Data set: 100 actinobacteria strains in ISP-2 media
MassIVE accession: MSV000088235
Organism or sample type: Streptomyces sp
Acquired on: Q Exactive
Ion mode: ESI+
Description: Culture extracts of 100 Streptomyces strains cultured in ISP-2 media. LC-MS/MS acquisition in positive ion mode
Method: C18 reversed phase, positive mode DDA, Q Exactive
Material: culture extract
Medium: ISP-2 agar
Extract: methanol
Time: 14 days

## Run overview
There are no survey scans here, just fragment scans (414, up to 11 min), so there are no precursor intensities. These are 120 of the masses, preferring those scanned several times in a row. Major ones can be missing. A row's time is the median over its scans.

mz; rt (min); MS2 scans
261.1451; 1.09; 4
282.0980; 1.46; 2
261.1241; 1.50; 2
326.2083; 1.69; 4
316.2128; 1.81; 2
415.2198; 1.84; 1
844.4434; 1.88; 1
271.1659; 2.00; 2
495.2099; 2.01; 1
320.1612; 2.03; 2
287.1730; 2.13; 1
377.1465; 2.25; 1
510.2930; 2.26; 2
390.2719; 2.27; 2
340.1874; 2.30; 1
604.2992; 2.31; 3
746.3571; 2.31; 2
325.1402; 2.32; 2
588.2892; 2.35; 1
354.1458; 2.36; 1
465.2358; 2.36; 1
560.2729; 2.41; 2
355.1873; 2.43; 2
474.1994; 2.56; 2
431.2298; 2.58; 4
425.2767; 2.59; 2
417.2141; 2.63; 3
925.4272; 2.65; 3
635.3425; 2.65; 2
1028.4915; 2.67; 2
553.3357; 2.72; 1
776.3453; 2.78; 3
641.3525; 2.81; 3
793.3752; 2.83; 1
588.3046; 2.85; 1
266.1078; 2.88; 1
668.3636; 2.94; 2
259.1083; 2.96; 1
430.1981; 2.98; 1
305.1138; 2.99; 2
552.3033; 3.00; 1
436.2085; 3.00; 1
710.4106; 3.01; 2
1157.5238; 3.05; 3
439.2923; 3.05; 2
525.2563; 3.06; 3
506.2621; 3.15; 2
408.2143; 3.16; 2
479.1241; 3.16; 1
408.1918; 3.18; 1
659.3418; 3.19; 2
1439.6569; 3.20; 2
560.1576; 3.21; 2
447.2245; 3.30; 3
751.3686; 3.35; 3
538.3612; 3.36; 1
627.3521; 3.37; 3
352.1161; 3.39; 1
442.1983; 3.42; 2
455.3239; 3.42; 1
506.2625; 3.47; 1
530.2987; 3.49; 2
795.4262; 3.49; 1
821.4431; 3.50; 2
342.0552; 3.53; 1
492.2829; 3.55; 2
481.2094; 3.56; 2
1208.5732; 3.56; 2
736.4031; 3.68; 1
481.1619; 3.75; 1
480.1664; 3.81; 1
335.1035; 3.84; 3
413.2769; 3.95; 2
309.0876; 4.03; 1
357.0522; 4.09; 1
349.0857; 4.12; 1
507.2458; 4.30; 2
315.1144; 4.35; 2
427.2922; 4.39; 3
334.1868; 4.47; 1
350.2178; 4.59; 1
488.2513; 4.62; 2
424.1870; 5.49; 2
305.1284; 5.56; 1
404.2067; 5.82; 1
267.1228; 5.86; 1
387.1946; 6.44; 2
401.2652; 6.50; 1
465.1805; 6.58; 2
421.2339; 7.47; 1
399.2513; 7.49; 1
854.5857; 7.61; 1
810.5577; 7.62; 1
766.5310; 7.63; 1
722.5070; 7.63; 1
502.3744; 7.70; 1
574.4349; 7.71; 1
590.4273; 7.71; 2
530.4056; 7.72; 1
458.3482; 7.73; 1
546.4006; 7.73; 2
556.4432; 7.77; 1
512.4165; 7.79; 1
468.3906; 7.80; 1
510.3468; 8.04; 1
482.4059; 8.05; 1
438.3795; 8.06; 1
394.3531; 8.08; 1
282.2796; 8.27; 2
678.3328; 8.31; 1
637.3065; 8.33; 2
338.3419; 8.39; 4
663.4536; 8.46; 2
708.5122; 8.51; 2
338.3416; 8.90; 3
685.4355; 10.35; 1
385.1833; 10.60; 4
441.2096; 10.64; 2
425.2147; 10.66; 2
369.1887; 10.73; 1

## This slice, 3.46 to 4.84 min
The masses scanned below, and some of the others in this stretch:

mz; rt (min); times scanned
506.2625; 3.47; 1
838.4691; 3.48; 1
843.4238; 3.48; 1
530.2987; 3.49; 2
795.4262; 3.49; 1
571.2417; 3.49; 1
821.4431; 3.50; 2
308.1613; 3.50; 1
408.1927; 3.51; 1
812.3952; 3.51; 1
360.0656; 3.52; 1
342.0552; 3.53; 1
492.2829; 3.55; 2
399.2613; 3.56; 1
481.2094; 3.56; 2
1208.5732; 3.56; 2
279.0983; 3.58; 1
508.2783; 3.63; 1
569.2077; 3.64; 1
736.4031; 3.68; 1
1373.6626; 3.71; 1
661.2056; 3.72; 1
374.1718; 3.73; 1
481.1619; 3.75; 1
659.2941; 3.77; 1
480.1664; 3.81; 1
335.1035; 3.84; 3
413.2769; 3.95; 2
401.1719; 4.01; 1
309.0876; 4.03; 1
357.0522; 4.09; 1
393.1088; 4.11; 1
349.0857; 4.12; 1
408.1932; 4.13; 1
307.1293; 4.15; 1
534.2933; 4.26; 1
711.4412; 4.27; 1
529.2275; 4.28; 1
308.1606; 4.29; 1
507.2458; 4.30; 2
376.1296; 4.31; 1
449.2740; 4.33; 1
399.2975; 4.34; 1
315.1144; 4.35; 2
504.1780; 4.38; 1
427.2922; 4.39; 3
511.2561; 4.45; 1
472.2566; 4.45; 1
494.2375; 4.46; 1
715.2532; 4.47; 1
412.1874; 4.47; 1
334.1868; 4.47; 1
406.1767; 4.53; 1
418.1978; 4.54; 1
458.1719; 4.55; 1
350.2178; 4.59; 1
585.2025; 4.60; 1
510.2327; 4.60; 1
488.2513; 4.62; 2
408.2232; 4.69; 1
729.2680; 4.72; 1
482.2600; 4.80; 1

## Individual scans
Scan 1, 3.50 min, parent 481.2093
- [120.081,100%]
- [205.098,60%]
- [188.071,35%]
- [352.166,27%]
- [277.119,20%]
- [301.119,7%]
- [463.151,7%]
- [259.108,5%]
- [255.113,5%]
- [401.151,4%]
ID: Likely formula C25H28N4O6 ([M+H]+, ion C25H29N4O6+). Class: Carboxylic acids and derivatives.
Peaks: 120.081 C8H10N+; 188.071 C11H10NO2+; 205.098 C11H13N2O2+; 255.113 C15H15N2O2+; 259.108 C14H15N2O3+; 277.119 C14H17N2O4+; 301.119 C16H17N2O4+ loss of C9H12N2O2; 352.166 C20H22N3O3+ loss of C5H7NO3
Chance of each structure for C25H28N4O6 [M+H]+: NC(CCC(=O)NC(Cc1ccccc1)C(=O)NC(Cc1c[nH]c2ccccc12)C(=O)O)C(=O)O (in silico), p=15%; NC(Cc1ccccc1)C(=O)NC(CCC(=O)O)C(=O)NC(Cc1c[nH]c2ccccc12)C(=O)O, p=4%; other, p=81%

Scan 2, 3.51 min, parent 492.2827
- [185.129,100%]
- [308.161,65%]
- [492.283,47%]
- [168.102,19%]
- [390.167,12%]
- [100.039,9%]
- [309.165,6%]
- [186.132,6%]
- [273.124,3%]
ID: Fragments with one fitting formula: 100.039 C4H6NO2+.

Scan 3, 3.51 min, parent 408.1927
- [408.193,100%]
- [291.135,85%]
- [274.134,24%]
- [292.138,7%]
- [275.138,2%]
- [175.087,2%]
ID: Likely formula C23H25N3O4 ([M+H]+, ion C23H26N3O4+).
Peaks: 274.134 C18H16N3+ loss of C5H10O4; 291.135 C15H19N2O4+ loss of C8H7N; 408.193 C23H26N3O4+ (precursor)

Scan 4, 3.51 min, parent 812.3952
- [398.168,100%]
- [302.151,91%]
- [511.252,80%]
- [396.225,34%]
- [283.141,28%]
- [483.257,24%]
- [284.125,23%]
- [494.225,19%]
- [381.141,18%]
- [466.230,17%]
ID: Likely formula C38H53N9O11 ([M+H]+, ion C38H54N9O11+).
Peaks: 302.151 C16H20N3O3+

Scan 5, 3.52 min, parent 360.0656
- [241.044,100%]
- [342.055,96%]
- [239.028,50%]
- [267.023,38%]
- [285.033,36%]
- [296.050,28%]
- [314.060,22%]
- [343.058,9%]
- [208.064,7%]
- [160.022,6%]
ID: Likely Indolokine A8, O=C(O)CNC(=O)C1=NC(C(=O)O)=C(c2c[nH]c3ccccc23)SC1 (C16H13N3O5S, [M+H]+). Class: Carboxylic acids and derivatives.
Peaks: 160.022 C9H6NS+; 239.028 C13H7N2OS+ loss of C3H7NO4; 241.044 C13H9N2OS+ loss of C3H5NO4; 285.033 C14H9N2O3S+ from *C(=O)C1=NC(C(=O)O)=C(c2c[nH]c3ccccc23)SC1; 296.050 C15H10N3O2S+ loss of CH2O2 + H2O; 314.060 C15H12N3O3S+ loss of CH2O2; 342.055 C16H12N3O4S+ loss of H2O
Chance of each structure for C16H13N3O5S [M+H]+: Indolokine A8, O=C(O)CNC(=O)C1=NC(C(=O)O)=C(c2c[nH]c3ccccc23)SC1, p=74%; other, p=26%

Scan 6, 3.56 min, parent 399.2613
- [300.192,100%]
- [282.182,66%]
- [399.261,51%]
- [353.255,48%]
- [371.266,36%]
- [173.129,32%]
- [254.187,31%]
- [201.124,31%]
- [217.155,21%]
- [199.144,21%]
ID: Likely formula C19H34N4O5 ([M+H]+, ion C19H35N4O5+).
Peaks: 173.129 C8H17N2O2+; 199.144 C10H19N2O2+; 201.124 C9H17N2O3+ loss of C10H18N2O2; 217.155 C10H21N2O3+ loss of C9H14N2O2; 254.187 C13H24N3O2+ loss of C6H11NO3; 282.182 C14H24N3O3+ loss of C5H11NO2; 300.192 C14H26N3O4+ loss of C5H9NO; 353.255 C18H33N4O3+ loss of CH2O2; 371.266 C18H35N4O4+ loss of CO; 399.261 C19H35N4O5+ (precursor)

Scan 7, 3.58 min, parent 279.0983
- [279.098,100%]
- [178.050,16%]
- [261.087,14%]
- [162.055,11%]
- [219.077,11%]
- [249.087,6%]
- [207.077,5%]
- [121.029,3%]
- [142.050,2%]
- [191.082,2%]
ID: Likely formula C13H14N2O5 ([M+H]+, ion C13H15N2O5+).
Peaks: 121.029 C7H5O2+ loss of C6H10N2O3; 142.050 C6H8NO3+ loss of C7H7NO2; 162.055 C9H8NO2+ loss of C4H7NO3; 178.050 C9H8NO3+ loss of C4H7NO2; 191.082 C10H11N2O2+ loss of C3H4O3; 207.077 C10H11N2O3+ loss of C3H4O2; 219.077 C11H11N2O3+ loss of C2H4O2; 249.087 C12H13N2O4+ loss of CH2O; 261.087 C13H13N2O4+ loss of H2O; 279.098 C13H15N2O5+ (precursor)

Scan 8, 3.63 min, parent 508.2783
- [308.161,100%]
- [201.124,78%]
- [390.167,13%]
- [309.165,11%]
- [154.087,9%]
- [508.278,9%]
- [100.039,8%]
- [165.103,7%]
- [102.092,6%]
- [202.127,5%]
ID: Fragments with one fitting formula: 154.087 C8H12NO2+, 102.092 C5H12NO+, 100.039 C4H6NO2+.

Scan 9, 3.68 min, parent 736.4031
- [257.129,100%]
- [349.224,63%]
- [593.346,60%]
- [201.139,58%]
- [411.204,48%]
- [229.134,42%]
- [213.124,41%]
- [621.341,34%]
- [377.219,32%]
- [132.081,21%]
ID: Likely formula C38H53N7O8 ([M+H]+, ion C38H54N7O8+).
Peaks: 132.081 C9H10N+; 201.139 C13H17N2+; 213.124 C10H17N2O3+; 229.134 C14H17N2O+; 257.129 C15H17N2O2+; 377.219 C19H29N4O4+

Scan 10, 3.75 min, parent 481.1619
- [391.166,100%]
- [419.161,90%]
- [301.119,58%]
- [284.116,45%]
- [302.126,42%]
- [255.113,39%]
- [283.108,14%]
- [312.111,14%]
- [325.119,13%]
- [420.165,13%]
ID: Unassigned.

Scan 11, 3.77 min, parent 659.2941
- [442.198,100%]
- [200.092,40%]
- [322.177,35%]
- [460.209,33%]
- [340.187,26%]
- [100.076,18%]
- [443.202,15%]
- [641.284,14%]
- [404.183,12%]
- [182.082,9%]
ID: Losses from the precursor: H2O to 641.284. Formula candidates: C35H42F3N2O7+, score 0.85. The first would be C35H41F3N2O7 as [M+H]+. Assuming C35H42F3N2O7+: assigned ions: 641.284 C35H40F3N2O6+, 442.198 C26H27F3NO2+, 322.177 C19H23F3N+, 100.076 C5H10NO+.

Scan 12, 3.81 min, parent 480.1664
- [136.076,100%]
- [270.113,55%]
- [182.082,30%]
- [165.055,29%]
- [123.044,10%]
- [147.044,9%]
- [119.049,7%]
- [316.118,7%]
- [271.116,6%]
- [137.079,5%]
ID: Fragments with one fitting formula: 136.076 C8H10NO+, 123.044 C7H7O2+. Commonly read as 136.076 (tyrosine immonium), though other structures fit.

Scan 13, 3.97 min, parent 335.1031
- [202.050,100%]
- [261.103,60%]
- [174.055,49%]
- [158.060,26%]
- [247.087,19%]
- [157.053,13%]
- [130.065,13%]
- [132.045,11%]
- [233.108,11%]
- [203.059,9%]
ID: Likely formula C19H14N2O4 ([M+H]+, ion C19H15N2O4+).
Peaks: 130.065 C9H8N+; 132.045 C8H6NO+; 157.053 C10H7NO+•; 158.060 C10H8NO+ loss of C9H7NO3; 174.055 C10H8NO2+ loss of C9H7NO2; 202.050 C11H8NO3+ loss of C8H7NO; 233.108 C16H13N2+ loss of C3H2O4; 247.087 C16H11N2O+ loss of C3H4O3; 261.103 C17H13N2O+ loss of C2H2O3
Chance of each structure for C19H14N2O4 [M+H]+: 3-[2-(1H-indol-3-yloxy)-2-oxoethyl]indole-3-carboxylic acid, O=C(CC1(C(=O)O)C=Nc2ccccc21)Oc1c[nH]c2ccccc12, p=10%; bis(1H-indol-3-yl) propanedioate, O=C(CC(=O)Oc1c[nH]c2ccccc12)Oc1c[nH]c2ccccc12, p=7%; other, p=83%

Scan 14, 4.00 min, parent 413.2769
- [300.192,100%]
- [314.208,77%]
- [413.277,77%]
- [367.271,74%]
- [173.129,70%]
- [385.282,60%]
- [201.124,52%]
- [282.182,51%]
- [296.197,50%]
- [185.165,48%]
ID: Likely formula C20H36N4O5 ([M+H]+, ion C20H37N4O5+). Class: Carboxylic acids and derivatives.
Peaks: 173.129 C8H17N2O2+; 185.165 C10H21N2O+; 201.124 C9H17N2O3+; 282.182 C14H24N3O3+ loss of C6H13NO2; 296.197 C15H26N3O3+ loss of C5H11NO2; 300.192 C14H26N3O4+ loss of C6H11NO; 314.208 C15H28N3O4+ loss of C5H9NO; 367.271 C19H35N4O3+ loss of CH2O2; 385.282 C19H37N4O4+ loss of CO; 413.277 C20H37N4O5+ (precursor)

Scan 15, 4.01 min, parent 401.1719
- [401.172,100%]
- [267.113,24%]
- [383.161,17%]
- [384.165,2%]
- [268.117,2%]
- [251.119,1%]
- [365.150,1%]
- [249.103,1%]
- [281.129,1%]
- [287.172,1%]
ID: Ion formula probably C21H25N2O6+.
Peaks: 251.119 C16H15N2O+ loss of C5H10O5; 267.113 C16H15N2O2+ loss of C5H10O4; 365.150 C21H21N2O4+ loss of 2 H2O; 383.161 C21H23N2O5+ loss of H2O; 401.172 C21H25N2O6+ (precursor)

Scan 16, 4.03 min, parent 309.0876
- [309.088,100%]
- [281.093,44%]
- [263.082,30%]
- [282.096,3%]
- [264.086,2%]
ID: Likely Flazin, O=C(O)c1cc2c([nH]c3ccccc32)c(-c2ccc(CO)o2)n1 (C17H12N2O4, [M+H]+).
Peaks: 263.082 C16H11N2O2+ loss of CH2O2; 281.093 C16H13N2O3+ loss of CO; 309.088 C17H13N2O4+ (precursor)
Chance of each structure for C17H12N2O4 [M+H]+: Flazin, O=C(O)c1cc2c([nH]c3ccccc32)c(-c2ccc(CO)o2)n1, p=76%; other, p=24%

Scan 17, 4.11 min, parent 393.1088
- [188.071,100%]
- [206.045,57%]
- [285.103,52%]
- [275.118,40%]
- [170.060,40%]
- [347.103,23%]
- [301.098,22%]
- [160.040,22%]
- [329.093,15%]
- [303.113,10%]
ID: Likely formula C21H16N2O6 ([M+H]+, ion C21H17N2O6+).
Peaks: 160.040 C9H6NO2+; 170.060 C11H8NO+; 188.071 C11H10NO2+; 206.045 C10H8NO4+ loss of C11H9NO2; 275.118 C18H15N2O+ loss of C3H2O5; 285.103 C19H13N2O+ loss of C2H4O5; 301.098 C19H13N2O2+ loss of C2H4O4; 303.113 C19H15N2O2+ loss of C2H2O4; 329.093 C20H13N2O3+ loss of CH2O2 + H2O; 347.103 C20H15N2O4+ loss of CH2O2

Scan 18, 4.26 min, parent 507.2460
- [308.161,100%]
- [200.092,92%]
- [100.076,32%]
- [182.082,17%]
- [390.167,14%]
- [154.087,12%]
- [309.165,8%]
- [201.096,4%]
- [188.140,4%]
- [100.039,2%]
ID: Fragments with one fitting formula: 154.087 C8H12NO2+, 100.076 C5H10NO+.

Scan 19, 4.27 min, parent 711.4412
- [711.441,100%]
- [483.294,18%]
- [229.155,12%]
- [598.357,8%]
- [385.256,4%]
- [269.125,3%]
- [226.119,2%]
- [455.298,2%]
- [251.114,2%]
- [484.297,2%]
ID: Formula candidates: C37H63N2O11+, score 0.15.

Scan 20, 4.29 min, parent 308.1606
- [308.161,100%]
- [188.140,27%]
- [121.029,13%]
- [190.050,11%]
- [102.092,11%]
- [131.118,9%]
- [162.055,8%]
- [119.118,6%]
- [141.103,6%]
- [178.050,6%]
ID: Ion formula probably C15H22N3O4+.
Peaks: 102.092 C5H12NO+; 119.118 C5H15N2O+ loss of C10H7NO3; 121.029 C7H5O2+ loss of C8H17N3O2; 131.118 C6H15N2O+ loss of C9H7NO3; 141.103 C7H13N2O+ loss of C8H9NO3; 162.055 C9H8NO2+ loss of C6H14N2O2; 178.050 C9H8NO3+ loss of C6H14N2O; 188.140 C8H18N3O2+ loss of C7H4O2; 190.050 C10H8NO3+ loss of C5H14N2O; 308.161 C15H22N3O4+ (precursor)

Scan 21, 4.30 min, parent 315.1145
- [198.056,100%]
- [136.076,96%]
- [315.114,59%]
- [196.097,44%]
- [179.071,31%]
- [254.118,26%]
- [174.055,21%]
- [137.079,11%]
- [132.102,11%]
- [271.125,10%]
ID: Likely formula C17H15FN2O3 ([M+H]+, ion C17H16FN2O3+).
Peaks: 179.071 C10H11O3+ loss of C7H5FN2; 198.056 C9H9FNO3+ loss of C8H7N; 254.118 C16H16NO2+ loss of CFNO; 271.125 C16H16FN2O+ loss of CO2; 315.114 C17H16FN2O3+ (precursor)

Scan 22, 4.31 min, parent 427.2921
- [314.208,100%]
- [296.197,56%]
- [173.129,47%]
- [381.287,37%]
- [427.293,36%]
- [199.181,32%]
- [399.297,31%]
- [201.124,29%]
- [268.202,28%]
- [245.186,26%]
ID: Likely formula C21H38N4O5 ([M+H]+, ion C21H39N4O5+).
Peaks: 173.129 C8H17N2O2+; 199.181 C11H23N2O+; 201.124 C9H17N2O3+; 245.186 C12H25N2O3+ loss of C9H14N2O2; 268.202 C14H26N3O2+ loss of C7H13NO3; 296.197 C15H26N3O3+ loss of C6H13NO2; 314.208 C15H28N3O4+ loss of C6H11NO; 381.287 C20H37N4O3+ loss of CH2O2; 399.297 C20H39N4O4+ loss of CO; 427.293 C21H39N4O5+ (precursor)

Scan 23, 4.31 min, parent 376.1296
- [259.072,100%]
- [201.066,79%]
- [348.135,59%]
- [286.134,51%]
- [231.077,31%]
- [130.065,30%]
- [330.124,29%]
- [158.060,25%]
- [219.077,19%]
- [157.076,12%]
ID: Likely formula C21H17N3O4 ([M+H]+, ion C21H18N3O4+).
Peaks: 130.065 C9H8N+; 157.076 C10H9N2+; 158.060 C10H8NO+; 201.066 C11H9N2O2+ loss of C10H9NO2; 219.077 C11H11N2O3+ loss of C10H7NO; 231.077 C12H11N2O3+ loss of C9H7NO; 259.072 C13H11N2O4+ loss of C8H7N; 286.134 C19H16N3+ loss of C2H2O4; 330.124 C20H16N3O2+ loss of CH2O2; 348.135 C20H18N3O3+ loss of CO

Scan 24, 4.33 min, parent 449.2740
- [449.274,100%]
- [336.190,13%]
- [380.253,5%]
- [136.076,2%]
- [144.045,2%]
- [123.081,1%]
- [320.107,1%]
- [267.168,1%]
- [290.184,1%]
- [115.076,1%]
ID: Elutes with scan 22, and the two masses fit one molecule, C21H38N4O5, as [M+H]+ there and [M+Na]+ here. That would make the ion C21H38N4NaO5+.
Peaks: 115.076 C6H11O2+; 123.081 C8H11O+; 136.076 C8H10NO+; 144.045 C9H6NO+; 267.168 C12H24N2NaO3+ loss of C9H14N2O2; 290.184 C14H25N3NaO2+ loss of C7H13NO3; 449.274 C21H38N4NaO5+ (precursor)

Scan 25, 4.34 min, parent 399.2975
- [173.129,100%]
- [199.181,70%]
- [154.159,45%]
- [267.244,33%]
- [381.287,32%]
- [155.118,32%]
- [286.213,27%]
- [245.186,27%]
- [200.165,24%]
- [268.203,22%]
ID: Likely formula C20H38N4O4 ([M+H]+, ion C20H39N4O4+).
Peaks: 154.159 C10H20N+; 155.118 C8H15N2O+; 173.129 C8H17N2O2+; 199.181 C11H23N2O+; 200.165 C11H22NO2+ loss of C9H17N3O2; 245.186 C12H25N2O3+ loss of C8H14N2O; 267.244 C16H31N2O+ loss of C4H8N2O3; 268.203 C14H26N3O2+ loss of C6H13NO2; 286.213 C14H28N3O3+ loss of C6H11NO; 381.287 C20H37N4O3+ loss of H2O

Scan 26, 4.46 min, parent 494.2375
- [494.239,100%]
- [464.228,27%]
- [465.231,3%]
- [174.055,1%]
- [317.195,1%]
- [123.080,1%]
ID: Ion formula probably C24H33N5NaO5+.
Peaks: 174.055 C10H8NO2+; 464.228 C23H31N5NaO4+ loss of CH2O; 494.239 C24H33N5NaO5+ (precursor)

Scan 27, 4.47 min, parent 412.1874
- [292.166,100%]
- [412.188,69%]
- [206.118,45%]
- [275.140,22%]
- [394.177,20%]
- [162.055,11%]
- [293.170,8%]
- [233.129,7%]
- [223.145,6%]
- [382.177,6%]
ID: Likely formula C22H25N3O5 ([M+H]+, ion C22H26N3O5+).
Peaks: 162.055 C9H8NO2+; 206.118 C12H16NO2+; 223.145 C12H19N2O2+ loss of C10H7NO3; 233.129 C13H17N2O2+ loss of C9H9NO3; 275.140 C15H19N2O3+ loss of C7H7NO2; 292.166 C15H22N3O3+ loss of C7H4O2; 382.177 C21H24N3O4+ loss of CH2O; 394.177 C22H24N3O4+ loss of H2O; 412.188 C22H26N3O5+ (precursor)

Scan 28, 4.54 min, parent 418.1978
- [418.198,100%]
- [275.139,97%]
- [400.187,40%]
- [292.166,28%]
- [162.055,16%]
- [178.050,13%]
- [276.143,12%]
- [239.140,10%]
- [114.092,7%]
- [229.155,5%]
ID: Likely formula C21H27N3O6 ([M+H]+, ion C21H28N3O6+).
Peaks: 114.092 C6H12NO+; 162.055 C9H8NO2+; 178.050 C9H8NO3+; 229.155 C11H21N2O3+ loss of C10H7NO3; 239.140 C12H19N2O3+ loss of C9H9NO3; 275.139 C15H19N2O3+ loss of C6H9NO3; 292.166 C15H22N3O3+ loss of C6H6O3; 400.187 C21H26N3O5+ loss of H2O; 418.198 C21H28N3O6+ (precursor)

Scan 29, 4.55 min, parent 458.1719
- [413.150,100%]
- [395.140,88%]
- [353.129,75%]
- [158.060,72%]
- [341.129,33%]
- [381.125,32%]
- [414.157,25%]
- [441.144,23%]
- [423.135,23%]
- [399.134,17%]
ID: Ion formula probably C26H24N3O5+.
Peaks: 158.060 C10H8NO+; 341.129 C22H17N2O2+ loss of C4H7NO3; 353.129 C23H17N2O2+ loss of C3H7NO3; 381.125 C24H17N2O3+ loss of C2H7NO2; 395.140 C25H19N2O3+ loss of CH5NO2; 399.134 C24H19N2O4+ loss of C2H5NO; 413.150 C25H21N2O4+ loss of CH3NO; 423.135 C26H19N2O4+ loss of H2O + NH3; 441.144 C26H21N2O5+ loss of NH3

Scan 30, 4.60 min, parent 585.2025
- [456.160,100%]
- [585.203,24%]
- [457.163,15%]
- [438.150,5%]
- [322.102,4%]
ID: Likely formula C28H32N4O8S ([M+H]+, ion C28H33N4O8S+).
Peaks: 456.160 C23H26N3O5S+ loss of C5H7NO3; 585.203 C28H33N4O8S+ (precursor)

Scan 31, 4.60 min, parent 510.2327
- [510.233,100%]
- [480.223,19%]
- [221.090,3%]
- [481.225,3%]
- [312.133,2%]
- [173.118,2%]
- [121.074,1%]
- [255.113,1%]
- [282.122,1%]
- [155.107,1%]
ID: Losses from the precursor: CH2O to 480.223. Fragments with one fitting formula: 173.118 C9H17O3+.

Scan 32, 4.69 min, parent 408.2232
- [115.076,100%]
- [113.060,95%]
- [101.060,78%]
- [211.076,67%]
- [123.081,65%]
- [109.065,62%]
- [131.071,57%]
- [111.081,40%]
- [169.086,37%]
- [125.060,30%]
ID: Likely formula C18H30O9 ([M+NH4]+, ion C18H34NO9+).
Peaks: 101.060 C5H9O2+; 109.065 C7H9O+; 111.081 C7H11O+; 113.060 C6H9O2+; 115.076 C6H11O2+; 123.081 C8H11O+; 125.060 C7H9O2+; 131.071 C6H11O3+; 169.086 C9H13O3+; 211.076 C14H11O2+

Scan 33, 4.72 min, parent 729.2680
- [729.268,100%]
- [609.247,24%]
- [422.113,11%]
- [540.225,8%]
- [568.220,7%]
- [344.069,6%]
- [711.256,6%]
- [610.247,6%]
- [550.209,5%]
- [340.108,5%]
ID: Losses from the precursor: H2O to 711.256. Formula candidates: C27H45N4O19+, score 0.18.

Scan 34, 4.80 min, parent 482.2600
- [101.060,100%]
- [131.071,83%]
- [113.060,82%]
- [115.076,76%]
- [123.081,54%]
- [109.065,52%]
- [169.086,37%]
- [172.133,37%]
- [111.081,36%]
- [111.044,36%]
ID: Formula candidates: C21H40NO11+, score 0.87. Assuming C21H40NO11+: assigned product ions: 172.133 C9H18NO2+, 169.086 C9H13O3+, 131.071 C6H11O3+, 123.081 C8H11O+, 115.076 C6H11O2+, 113.060 C6H9O2+, 111.081 C7H11O+, 111.044 C6H7O2+, 109.065 C7H9O+, 101.060 C5H9O2+.

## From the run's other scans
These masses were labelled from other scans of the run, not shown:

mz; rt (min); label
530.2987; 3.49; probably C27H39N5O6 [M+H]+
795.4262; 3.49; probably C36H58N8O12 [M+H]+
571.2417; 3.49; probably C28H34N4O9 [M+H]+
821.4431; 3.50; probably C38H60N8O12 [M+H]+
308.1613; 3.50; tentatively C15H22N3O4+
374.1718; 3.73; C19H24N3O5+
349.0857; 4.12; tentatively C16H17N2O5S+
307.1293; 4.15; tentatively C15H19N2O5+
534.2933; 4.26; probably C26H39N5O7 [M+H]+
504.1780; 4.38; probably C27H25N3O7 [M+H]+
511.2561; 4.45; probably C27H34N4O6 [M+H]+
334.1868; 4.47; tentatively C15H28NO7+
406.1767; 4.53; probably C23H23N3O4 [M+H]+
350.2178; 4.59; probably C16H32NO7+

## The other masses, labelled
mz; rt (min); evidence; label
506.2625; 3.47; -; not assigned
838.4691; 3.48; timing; probably [M+NH4]+ of the molecule that gives 821.4431 (C38H60N8O12)
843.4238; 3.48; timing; probably [M+Na]+ of the molecule that gives 821.4431 (C38H60N8O12)
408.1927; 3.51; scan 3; probably C23H25N3O4 [M+H]+
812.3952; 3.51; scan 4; probably C38H53N9O11 [M+H]+
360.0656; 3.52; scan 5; likely Indolokine A8, C16H13N3O5S [M+H]+
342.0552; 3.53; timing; probably [M+H-H2O]+ of the molecule that gives 360.0656 (likely Indolokine A8)
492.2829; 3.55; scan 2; not assigned
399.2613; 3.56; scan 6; probably C19H34N4O5 [M+H]+
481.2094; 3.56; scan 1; probably C25H28N4O6 [M+H]+
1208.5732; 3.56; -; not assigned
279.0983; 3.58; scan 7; probably C13H14N2O5 [M+H]+
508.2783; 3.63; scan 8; not assigned
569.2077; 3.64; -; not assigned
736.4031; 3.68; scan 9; probably C38H53N7O8 [M+H]+
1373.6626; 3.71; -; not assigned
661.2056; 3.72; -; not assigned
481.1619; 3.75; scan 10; not assigned
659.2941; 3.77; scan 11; not assigned
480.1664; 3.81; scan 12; not assigned
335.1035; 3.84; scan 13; probably C19H14N2O4 [M+H]+
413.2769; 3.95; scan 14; probably C20H36N4O5 [M+H]+
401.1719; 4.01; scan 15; tentatively C21H25N2O6+
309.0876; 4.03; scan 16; likely Flazin, C17H12N2O4 [M+H]+
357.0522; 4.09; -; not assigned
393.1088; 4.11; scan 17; probably C21H16N2O6 [M+H]+
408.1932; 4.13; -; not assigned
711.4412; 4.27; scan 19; not assigned
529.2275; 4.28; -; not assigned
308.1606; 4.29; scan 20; tentatively C15H22N3O4+
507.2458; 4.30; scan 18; not assigned
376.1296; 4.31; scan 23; probably C21H17N3O4 [M+H]+
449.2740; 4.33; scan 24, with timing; probably [M+Na]+ of the molecule that gives 427.2922 (C21H38N4O5)
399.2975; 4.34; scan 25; probably C20H38N4O4 [M+H]+
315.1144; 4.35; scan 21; probably C17H15FN2O3 [M+H]+
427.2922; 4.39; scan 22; probably C21H38N4O5 [M+H]+
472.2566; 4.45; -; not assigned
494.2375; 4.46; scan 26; tentatively C24H33N5NaO5+
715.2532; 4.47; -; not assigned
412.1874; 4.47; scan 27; probably C22H25N3O5 [M+H]+
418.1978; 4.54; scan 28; probably C21H27N3O6 [M+H]+
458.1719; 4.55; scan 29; tentatively C26H24N3O5+
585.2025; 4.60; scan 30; probably C28H32N4O8S [M+H]+
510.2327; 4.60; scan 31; not assigned
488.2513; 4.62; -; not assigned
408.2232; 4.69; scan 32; probably C18H30O9 [M+NH4]+
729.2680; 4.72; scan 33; not assigned
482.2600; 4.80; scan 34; not assigned

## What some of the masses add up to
- At 3.50 min, 3 masses probably come from one molecule, C38H60N8O12: 821.4431 [M+H]+, 843.4238 [M+Na]+ and 838.4691 [M+NH4]+.
- At 3.52 min, 2 masses probably come from one molecule, likely Indolokine A8 (C16H13N3O5S): 360.0656 [M+H]+ and 342.0552 [M+H-H2O]+.
- At 4.39 min, 2 masses probably come from one molecule, C21H38N4O5: 427.2922 [M+H]+ and 449.2740 [M+Na]+.